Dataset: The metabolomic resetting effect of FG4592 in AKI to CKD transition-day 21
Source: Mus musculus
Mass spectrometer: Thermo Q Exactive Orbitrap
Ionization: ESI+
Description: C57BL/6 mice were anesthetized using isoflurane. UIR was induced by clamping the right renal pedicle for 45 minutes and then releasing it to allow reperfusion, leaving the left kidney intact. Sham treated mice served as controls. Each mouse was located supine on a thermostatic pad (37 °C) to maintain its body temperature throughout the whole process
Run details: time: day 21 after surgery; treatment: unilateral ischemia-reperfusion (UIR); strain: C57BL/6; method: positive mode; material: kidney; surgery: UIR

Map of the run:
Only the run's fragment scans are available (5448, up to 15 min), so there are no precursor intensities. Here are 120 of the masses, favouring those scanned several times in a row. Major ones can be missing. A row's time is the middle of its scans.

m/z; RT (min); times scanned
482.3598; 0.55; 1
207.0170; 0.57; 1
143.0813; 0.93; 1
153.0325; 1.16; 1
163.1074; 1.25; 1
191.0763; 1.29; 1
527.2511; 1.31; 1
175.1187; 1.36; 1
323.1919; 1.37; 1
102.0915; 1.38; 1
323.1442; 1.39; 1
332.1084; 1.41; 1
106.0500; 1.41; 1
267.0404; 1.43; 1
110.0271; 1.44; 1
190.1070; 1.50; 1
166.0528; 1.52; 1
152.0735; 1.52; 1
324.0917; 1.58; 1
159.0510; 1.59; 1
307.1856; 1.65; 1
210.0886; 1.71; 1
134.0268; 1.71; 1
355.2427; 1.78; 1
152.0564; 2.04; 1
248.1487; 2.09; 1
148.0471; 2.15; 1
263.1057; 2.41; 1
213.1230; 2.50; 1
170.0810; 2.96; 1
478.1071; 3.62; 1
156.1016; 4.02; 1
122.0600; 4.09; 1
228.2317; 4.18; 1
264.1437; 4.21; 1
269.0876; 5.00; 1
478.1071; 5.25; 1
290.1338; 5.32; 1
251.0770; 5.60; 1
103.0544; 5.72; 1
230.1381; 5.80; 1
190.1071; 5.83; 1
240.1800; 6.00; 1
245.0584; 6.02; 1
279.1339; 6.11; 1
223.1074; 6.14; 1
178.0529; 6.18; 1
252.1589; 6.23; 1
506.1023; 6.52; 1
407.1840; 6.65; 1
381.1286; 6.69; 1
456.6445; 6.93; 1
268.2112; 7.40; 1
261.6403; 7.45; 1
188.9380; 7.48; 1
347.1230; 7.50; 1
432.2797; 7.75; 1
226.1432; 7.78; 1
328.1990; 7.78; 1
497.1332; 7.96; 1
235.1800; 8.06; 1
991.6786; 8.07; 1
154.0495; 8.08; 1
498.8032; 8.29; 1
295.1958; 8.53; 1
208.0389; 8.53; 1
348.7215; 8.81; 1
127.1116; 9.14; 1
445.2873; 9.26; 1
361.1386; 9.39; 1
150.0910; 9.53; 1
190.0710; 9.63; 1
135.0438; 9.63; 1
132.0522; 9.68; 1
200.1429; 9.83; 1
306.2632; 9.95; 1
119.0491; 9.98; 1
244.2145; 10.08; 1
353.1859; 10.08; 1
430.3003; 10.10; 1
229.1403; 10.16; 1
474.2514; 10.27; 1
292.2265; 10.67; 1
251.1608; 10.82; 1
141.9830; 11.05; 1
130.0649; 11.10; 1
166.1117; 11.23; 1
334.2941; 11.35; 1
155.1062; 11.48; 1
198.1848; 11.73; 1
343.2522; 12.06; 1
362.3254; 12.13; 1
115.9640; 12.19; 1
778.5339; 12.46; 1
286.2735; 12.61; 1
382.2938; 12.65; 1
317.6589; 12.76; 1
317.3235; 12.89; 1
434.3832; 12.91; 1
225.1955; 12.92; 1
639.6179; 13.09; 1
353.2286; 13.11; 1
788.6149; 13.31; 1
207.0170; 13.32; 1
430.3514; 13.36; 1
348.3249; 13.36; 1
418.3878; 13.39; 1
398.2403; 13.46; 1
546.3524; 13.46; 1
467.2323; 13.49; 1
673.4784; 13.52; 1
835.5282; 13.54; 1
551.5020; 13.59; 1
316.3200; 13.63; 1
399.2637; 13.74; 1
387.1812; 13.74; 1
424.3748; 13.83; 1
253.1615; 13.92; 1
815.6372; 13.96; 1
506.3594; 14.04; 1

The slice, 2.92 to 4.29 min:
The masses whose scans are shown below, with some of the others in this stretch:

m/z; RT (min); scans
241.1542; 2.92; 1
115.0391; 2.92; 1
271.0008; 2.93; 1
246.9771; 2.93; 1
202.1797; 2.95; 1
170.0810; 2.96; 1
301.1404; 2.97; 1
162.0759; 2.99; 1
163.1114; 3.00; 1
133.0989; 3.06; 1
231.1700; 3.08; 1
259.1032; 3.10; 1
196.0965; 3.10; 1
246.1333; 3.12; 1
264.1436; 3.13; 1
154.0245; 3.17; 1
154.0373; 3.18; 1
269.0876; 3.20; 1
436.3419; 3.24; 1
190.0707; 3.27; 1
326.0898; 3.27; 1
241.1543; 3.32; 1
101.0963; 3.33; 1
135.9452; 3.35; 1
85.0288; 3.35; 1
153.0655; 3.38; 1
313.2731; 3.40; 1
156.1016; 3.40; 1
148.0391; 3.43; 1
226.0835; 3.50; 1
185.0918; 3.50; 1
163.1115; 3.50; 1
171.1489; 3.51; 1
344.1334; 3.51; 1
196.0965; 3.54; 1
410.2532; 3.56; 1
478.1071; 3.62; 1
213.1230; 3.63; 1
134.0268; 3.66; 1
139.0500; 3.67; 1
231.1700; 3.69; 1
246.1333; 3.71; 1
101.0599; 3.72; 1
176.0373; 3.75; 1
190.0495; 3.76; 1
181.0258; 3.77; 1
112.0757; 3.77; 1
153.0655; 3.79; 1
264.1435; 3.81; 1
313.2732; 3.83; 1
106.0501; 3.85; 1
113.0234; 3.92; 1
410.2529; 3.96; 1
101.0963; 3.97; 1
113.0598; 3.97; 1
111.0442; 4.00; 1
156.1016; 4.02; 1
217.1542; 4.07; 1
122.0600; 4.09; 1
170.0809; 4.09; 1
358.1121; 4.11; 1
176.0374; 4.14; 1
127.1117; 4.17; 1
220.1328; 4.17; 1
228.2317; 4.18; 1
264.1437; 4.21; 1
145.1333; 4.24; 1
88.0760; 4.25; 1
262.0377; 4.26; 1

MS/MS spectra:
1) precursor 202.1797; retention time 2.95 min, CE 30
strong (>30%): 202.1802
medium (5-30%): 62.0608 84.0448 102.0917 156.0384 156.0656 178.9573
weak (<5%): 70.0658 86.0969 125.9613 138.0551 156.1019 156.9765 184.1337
Ion formula C11H24NO2+; adduct and structure open. Confidence 0.96.

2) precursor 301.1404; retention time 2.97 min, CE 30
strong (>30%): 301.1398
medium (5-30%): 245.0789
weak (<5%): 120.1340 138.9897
Ion formula C16H22NaO4+; adduct and structure open. Confidence 0.92.
Ranked candidates for C16H22O4 [M+Na]+:
ditert-butyl benzene-1,4-dicarboxylate, CC(C)(C)OC(=O)c1ccc(C(=O)OC(C)(C)C)cc1 (26%)
ditert-butyl benzene-1,3-dicarboxylate, CC(C)(C)OC(=O)c1cccc(C(=O)OC(C)(C)C)c1 (5%)
other (69%)

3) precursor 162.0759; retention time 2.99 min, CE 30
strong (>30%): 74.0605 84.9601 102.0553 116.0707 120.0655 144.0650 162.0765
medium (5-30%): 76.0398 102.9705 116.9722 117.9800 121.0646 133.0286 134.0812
C6H12NO4+; most likely C6H11NO4 as [M+H]+. No structure assigned. Confidence 0.98. Class: Carboxylic acids and derivatives.

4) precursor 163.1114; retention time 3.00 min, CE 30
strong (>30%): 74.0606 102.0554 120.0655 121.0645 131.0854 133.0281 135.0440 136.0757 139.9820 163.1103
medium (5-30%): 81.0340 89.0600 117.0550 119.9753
Losses from the precursor: CH4O to 131.0854, C3H6 to 121.0645. Low-mass fragments fit 131.0854 C10H11+, 121.0645 C8H9O+, 81.0340 C5H5O+. No confident formula. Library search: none. The spectrum may be mixed.

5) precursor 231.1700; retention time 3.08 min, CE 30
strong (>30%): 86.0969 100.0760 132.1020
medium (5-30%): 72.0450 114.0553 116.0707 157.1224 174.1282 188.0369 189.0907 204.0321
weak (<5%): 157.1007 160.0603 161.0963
C11H23N2O3+; most likely C11H22N2O3 as [M+H]+. No structure assigned. Confidence 0.92. Class: Carboxylic acids and derivatives.
Ranked candidates for C11H22N2O3 [M+H]+:
2-(5-aminopentanoylamino)-4-methylpentanoic acid, CC(C)CC(NC(=O)CCCCN)C(=O)O (7%)
3-methyl-2-[4-(methylamino)butanoylamino]pentanoic acid, CCC(C)C(NC(=O)CCCNC)C(=O)O (6%)
4-methyl-2-[4-(methylamino)butanoylamino]pentanoic acid, CNCCCC(=O)NC(CC(C)C)C(=O)O (3%)
other (84%)

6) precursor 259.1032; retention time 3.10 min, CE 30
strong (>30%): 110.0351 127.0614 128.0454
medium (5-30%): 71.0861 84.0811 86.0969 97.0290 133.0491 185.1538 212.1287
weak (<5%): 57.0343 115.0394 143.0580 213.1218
Tentative: Acadesine (C9H14N4O5, [M+H]+), N=C(O)c1ncn(C2OC(CO)C(O)C2O)c1N, or a close isomer. (Nucleosides, nucleotides, and analogues > Imidazole ribonucleosides and ribonucleotides)

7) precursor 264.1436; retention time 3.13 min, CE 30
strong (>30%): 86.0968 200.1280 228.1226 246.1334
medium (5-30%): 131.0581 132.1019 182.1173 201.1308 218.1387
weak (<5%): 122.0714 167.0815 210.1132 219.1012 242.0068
C11H22NO6+; most likely C11H21NO6 as [M+H]+. No structure assigned. Confidence 0.97. Class: Carboxylic acids and derivatives.
Ranked candidates for C11H21NO6 [M+H]+:
CC(C)CC(NCC(=O)C(O)C(O)CO)C(=O)O (19%)
CC(C)CC(NCC1(O)OCC(O)C1O)C(=O)O (in silico) (6%)
other (75%)

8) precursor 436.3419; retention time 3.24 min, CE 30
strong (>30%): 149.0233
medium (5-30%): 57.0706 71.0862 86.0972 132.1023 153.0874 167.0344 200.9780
C26H46NO4+; most likely C26H42O4 as [M+NH4]+. No structure assigned. Confidence 0.97. Class: Benzene and substituted derivatives.

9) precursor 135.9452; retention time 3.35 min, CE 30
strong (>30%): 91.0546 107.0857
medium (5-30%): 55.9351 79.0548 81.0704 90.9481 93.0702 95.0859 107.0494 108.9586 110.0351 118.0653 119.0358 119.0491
No confident formula. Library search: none. The spectrum may be mixed.

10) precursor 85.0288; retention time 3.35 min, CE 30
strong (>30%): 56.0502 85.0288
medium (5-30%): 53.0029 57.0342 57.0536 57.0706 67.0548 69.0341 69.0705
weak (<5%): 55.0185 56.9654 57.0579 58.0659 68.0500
Losses from the precursor: CO to 57.0342. Ion formula probably C4H5O2+.

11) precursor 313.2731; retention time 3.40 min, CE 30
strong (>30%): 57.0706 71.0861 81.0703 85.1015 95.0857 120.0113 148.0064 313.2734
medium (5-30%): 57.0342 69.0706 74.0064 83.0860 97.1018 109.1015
Probably MG 16:0, C19H38O4, as [M+H-H2O]+. Confidence 0.88.

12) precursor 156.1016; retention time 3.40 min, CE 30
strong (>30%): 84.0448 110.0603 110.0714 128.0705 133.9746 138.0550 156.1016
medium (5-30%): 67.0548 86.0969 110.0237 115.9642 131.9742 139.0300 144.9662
Losses from the precursor: C2H4 to 128.0705, C2H6O to 110.0603. Ion formula probably C8H14NO2+. Confidence 0.77. The spectrum may be mixed.

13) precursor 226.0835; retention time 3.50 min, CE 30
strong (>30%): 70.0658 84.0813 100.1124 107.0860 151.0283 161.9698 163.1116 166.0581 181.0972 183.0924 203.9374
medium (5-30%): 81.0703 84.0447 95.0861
Low-mass fragments fit 107.0860 C8H11+, 100.1124 C6H14N+, 95.0861 C7H11+, 84.0813 C5H10N+, 81.0703 C6H9+. Often a marker: 84.0813 (lysine or pipecolate immonium); isomers are possible. No confident formula. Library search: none.

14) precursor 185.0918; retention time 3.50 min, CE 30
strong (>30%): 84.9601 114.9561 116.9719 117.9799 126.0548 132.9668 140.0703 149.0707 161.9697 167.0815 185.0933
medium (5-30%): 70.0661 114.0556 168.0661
Losses from the precursor: H2O to 167.0815, 2 H2O to 149.0707, CH3NO to 140.0703. Ion formula probably C8H13N2O3+. Confidence 0.77. The spectrum may be mixed.

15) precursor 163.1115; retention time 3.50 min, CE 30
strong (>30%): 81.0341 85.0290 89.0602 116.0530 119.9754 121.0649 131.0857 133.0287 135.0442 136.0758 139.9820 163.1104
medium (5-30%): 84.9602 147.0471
Losses from the precursor: CH4O to 131.0857, C3H6 to 121.0649. Ion formula probably C11H15O+. The spectrum may be mixed.

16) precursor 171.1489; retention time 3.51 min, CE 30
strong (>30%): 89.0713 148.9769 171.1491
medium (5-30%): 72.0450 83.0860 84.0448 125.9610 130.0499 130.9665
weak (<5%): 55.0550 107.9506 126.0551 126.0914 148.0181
Ion formula probably C9H19N2O+. Confidence 0.66.
Ranked candidates for C9H18N2O [M+H]+:
3-Cyclohexyl-1,1-dimethylurea, CN(C)C(=O)NC1CCCCC1 (40%)
other (60%)

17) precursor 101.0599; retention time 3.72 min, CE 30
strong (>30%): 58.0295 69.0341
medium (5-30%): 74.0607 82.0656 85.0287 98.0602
Losses from the precursor: CH4O to 69.0341. C5H9O2+; most likely C5H8O2 as [M+H]+. No structure assigned. The spectrum may be mixed.

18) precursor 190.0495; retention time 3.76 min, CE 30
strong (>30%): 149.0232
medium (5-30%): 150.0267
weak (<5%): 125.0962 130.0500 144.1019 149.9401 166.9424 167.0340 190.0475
Ion formula probably C10H8NO3+. Confidence 0.57.

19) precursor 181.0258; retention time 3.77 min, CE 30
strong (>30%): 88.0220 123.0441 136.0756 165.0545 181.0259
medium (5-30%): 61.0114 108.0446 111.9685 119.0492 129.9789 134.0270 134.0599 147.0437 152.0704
No confident formula. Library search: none. The spectrum may be mixed.

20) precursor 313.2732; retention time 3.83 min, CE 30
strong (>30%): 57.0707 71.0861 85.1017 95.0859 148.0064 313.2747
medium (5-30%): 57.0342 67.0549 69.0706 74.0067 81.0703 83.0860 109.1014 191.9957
Probably MG 16:0, C19H38O4, as [M+H-H2O]+. Confidence 0.89.

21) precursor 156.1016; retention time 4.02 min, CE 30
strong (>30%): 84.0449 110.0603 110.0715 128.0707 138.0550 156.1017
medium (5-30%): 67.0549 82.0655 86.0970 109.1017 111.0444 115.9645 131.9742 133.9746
Losses from the precursor: C2H4 to 128.0707, C2H7N to 111.0444, C2H6O to 110.0603. Ion formula probably C8H14NO2+. Confidence 0.77. The spectrum may be mixed.

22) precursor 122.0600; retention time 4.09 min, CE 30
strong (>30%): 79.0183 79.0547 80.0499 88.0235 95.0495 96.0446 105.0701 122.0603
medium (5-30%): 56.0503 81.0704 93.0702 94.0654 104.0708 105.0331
Losses from the precursor: HCN to 95.0495, C2H2O to 80.0499, HNCO to 79.0547. Ion formula probably C7H8NO+. Confidence 0.81. The spectrum may be mixed.

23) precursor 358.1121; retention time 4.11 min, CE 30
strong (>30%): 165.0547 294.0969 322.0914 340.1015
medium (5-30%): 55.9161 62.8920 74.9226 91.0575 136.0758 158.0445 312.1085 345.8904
Losses from the precursor: 2 H2O to 322.0914, CH2O2 to 312.1085, CH2O2 + H2O to 294.0969. C15H20NO9+; most likely C15H19NO9 as [M+H]+. No structure assigned. Confidence 0.97. Class: Carboxylic acids and derivatives.
Ranked candidates for C15H19NO9 [M+H]+:
O=C(O)C(Cc1ccc(O)cc1)NC(=O)C1OC(O)C(O)C(O)C1O (in silico) (16%)
other (84%)

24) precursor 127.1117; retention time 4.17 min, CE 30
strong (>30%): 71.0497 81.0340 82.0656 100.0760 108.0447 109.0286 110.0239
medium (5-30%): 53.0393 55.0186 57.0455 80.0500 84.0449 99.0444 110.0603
Losses from the precursor: C4H8 to 71.0497. Low-mass fragments fit 82.0656 C5H8N+, 71.0497 C4H7O+. No confident formula. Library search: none. The spectrum may be mixed.

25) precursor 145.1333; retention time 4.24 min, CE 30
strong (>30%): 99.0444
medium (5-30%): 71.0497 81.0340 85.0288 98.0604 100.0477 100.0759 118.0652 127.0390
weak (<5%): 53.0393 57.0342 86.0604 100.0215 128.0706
Ion formula probably C7H17N2O+. Another ion of the same compound would help confirm this. Some main peaks are unassigned, so the spectrum may be mixed. The spectrum may be mixed.

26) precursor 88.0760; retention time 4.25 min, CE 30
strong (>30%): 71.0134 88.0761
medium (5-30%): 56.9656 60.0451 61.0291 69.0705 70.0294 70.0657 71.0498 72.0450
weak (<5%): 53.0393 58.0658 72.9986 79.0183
Low-mass fragments fit 72.0450 C3H6NO+, 71.0498 C4H7O+, 70.0657 C4H8N+. Often a marker: 70.0657 (proline immonium); isomers are possible. No confident formula. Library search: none. The spectrum may be mixed.

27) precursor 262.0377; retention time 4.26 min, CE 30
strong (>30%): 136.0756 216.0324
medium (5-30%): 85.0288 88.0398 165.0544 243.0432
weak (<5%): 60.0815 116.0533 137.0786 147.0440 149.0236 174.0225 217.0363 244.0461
Losses from the precursor: CH2O2 to 216.0324. [M+H]+ of C9H11NO6S, probably tyrosine O-sulfate, NC(Cc1ccc(OS(=O)(=O)O)cc1)C(=O)O. Confidence 0.72. Class: Carboxylic acids and derivatives.
Ranked candidates for C9H11NO6S [M+H]+:
tyrosine O-sulfate, NC(Cc1ccc(OS(=O)(=O)O)cc1)C(=O)O (72%)
N-sulfotyrosine, O=C(O)C(Cc1ccc(O)cc1)NS(=O)(=O)O (4%)
other (24%)

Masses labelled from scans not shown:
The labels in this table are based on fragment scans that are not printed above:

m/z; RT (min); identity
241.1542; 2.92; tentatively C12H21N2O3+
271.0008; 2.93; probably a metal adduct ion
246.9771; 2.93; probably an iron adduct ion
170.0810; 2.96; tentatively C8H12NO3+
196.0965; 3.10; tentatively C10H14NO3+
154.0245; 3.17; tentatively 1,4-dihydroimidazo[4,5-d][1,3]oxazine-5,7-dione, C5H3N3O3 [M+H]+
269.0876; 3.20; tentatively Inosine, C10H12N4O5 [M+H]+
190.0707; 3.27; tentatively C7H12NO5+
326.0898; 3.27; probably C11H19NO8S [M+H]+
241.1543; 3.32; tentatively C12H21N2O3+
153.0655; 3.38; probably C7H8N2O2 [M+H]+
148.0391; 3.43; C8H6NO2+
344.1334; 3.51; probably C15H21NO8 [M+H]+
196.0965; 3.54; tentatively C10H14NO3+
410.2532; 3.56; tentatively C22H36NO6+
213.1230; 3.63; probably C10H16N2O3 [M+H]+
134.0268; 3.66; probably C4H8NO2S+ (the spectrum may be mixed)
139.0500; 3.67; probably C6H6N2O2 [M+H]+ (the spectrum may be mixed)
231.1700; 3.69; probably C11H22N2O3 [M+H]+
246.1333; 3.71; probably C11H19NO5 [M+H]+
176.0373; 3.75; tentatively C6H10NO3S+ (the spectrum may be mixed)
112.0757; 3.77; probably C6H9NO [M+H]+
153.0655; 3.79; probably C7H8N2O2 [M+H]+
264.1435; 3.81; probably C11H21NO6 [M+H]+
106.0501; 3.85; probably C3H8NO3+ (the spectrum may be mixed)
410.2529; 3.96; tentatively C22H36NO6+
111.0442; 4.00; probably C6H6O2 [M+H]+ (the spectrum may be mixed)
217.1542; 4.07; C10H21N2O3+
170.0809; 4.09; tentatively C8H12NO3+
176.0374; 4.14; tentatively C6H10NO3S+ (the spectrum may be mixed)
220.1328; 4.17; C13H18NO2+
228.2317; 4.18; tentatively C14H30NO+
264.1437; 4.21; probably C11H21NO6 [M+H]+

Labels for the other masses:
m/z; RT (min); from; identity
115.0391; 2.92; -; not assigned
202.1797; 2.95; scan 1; C11H24NO2+
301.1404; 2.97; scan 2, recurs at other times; C16H22NaO4+ (perhaps background, or a peak's tail)
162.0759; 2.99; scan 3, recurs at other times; probably C6H11NO4 [M+H]+ (perhaps background, or a peak's tail)
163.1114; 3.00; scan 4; not assigned
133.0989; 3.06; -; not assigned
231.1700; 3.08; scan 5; probably C11H22N2O3 [M+H]+
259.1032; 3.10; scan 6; tentatively Acadesine or an isomer, C9H14N4O5 [M+H]+
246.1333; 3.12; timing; probably [M+H-H2O]+ of the molecule that gives 264.1436 (C11H21NO6)
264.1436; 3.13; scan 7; probably C11H21NO6 [M+H]+
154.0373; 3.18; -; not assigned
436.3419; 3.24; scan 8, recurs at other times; probably C26H42O4 [M+NH4]+ (perhaps background, or a peak's tail)
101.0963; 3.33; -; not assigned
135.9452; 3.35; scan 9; not assigned
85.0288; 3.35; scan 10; tentatively C4H5O2+
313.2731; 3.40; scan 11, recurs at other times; likely MG 16:0, C19H38O4 [M+H-H2O]+ (perhaps background, or a peak's tail)
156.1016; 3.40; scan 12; tentatively C8H14NO2+ (the spectrum may be mixed)
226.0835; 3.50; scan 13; not assigned
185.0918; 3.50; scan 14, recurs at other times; tentatively C8H13N2O3+ (the spectrum may be mixed) (perhaps background, or a peak's tail)
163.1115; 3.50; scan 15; tentatively C11H15O+ (the spectrum may be mixed)
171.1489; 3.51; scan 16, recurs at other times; tentatively C9H19N2O+ (perhaps background, or a peak's tail)
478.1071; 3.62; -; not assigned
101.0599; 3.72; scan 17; probably C5H8O2 [M+H]+ (the spectrum may be mixed)
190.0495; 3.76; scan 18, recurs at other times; tentatively C10H8NO3+ (perhaps background, or a peak's tail)
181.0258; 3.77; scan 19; not assigned
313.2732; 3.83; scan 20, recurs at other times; likely MG 16:0, C19H38O4 [M+H-H2O]+ (perhaps background, or a peak's tail)
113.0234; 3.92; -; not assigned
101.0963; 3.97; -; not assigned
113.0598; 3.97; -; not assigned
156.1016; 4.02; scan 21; tentatively C8H14NO2+ (the spectrum may be mixed)
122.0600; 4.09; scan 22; tentatively C7H8NO+ (the spectrum may be mixed)
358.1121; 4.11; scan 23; probably C15H19NO9 [M+H]+
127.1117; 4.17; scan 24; not assigned
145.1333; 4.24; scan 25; tentatively C7H17N2O+ (the spectrum may be mixed)
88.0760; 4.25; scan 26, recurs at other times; not assigned (perhaps background, or a peak's tail)
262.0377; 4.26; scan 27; likely tyrosine O-sulfate, C9H11NO6S [M+H]+

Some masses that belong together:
- At 3.13 min, 2 masses probably come from one molecule, C11H21NO6: 264.1436 [M+H]+ and 246.1333 [M+H-H2O]+.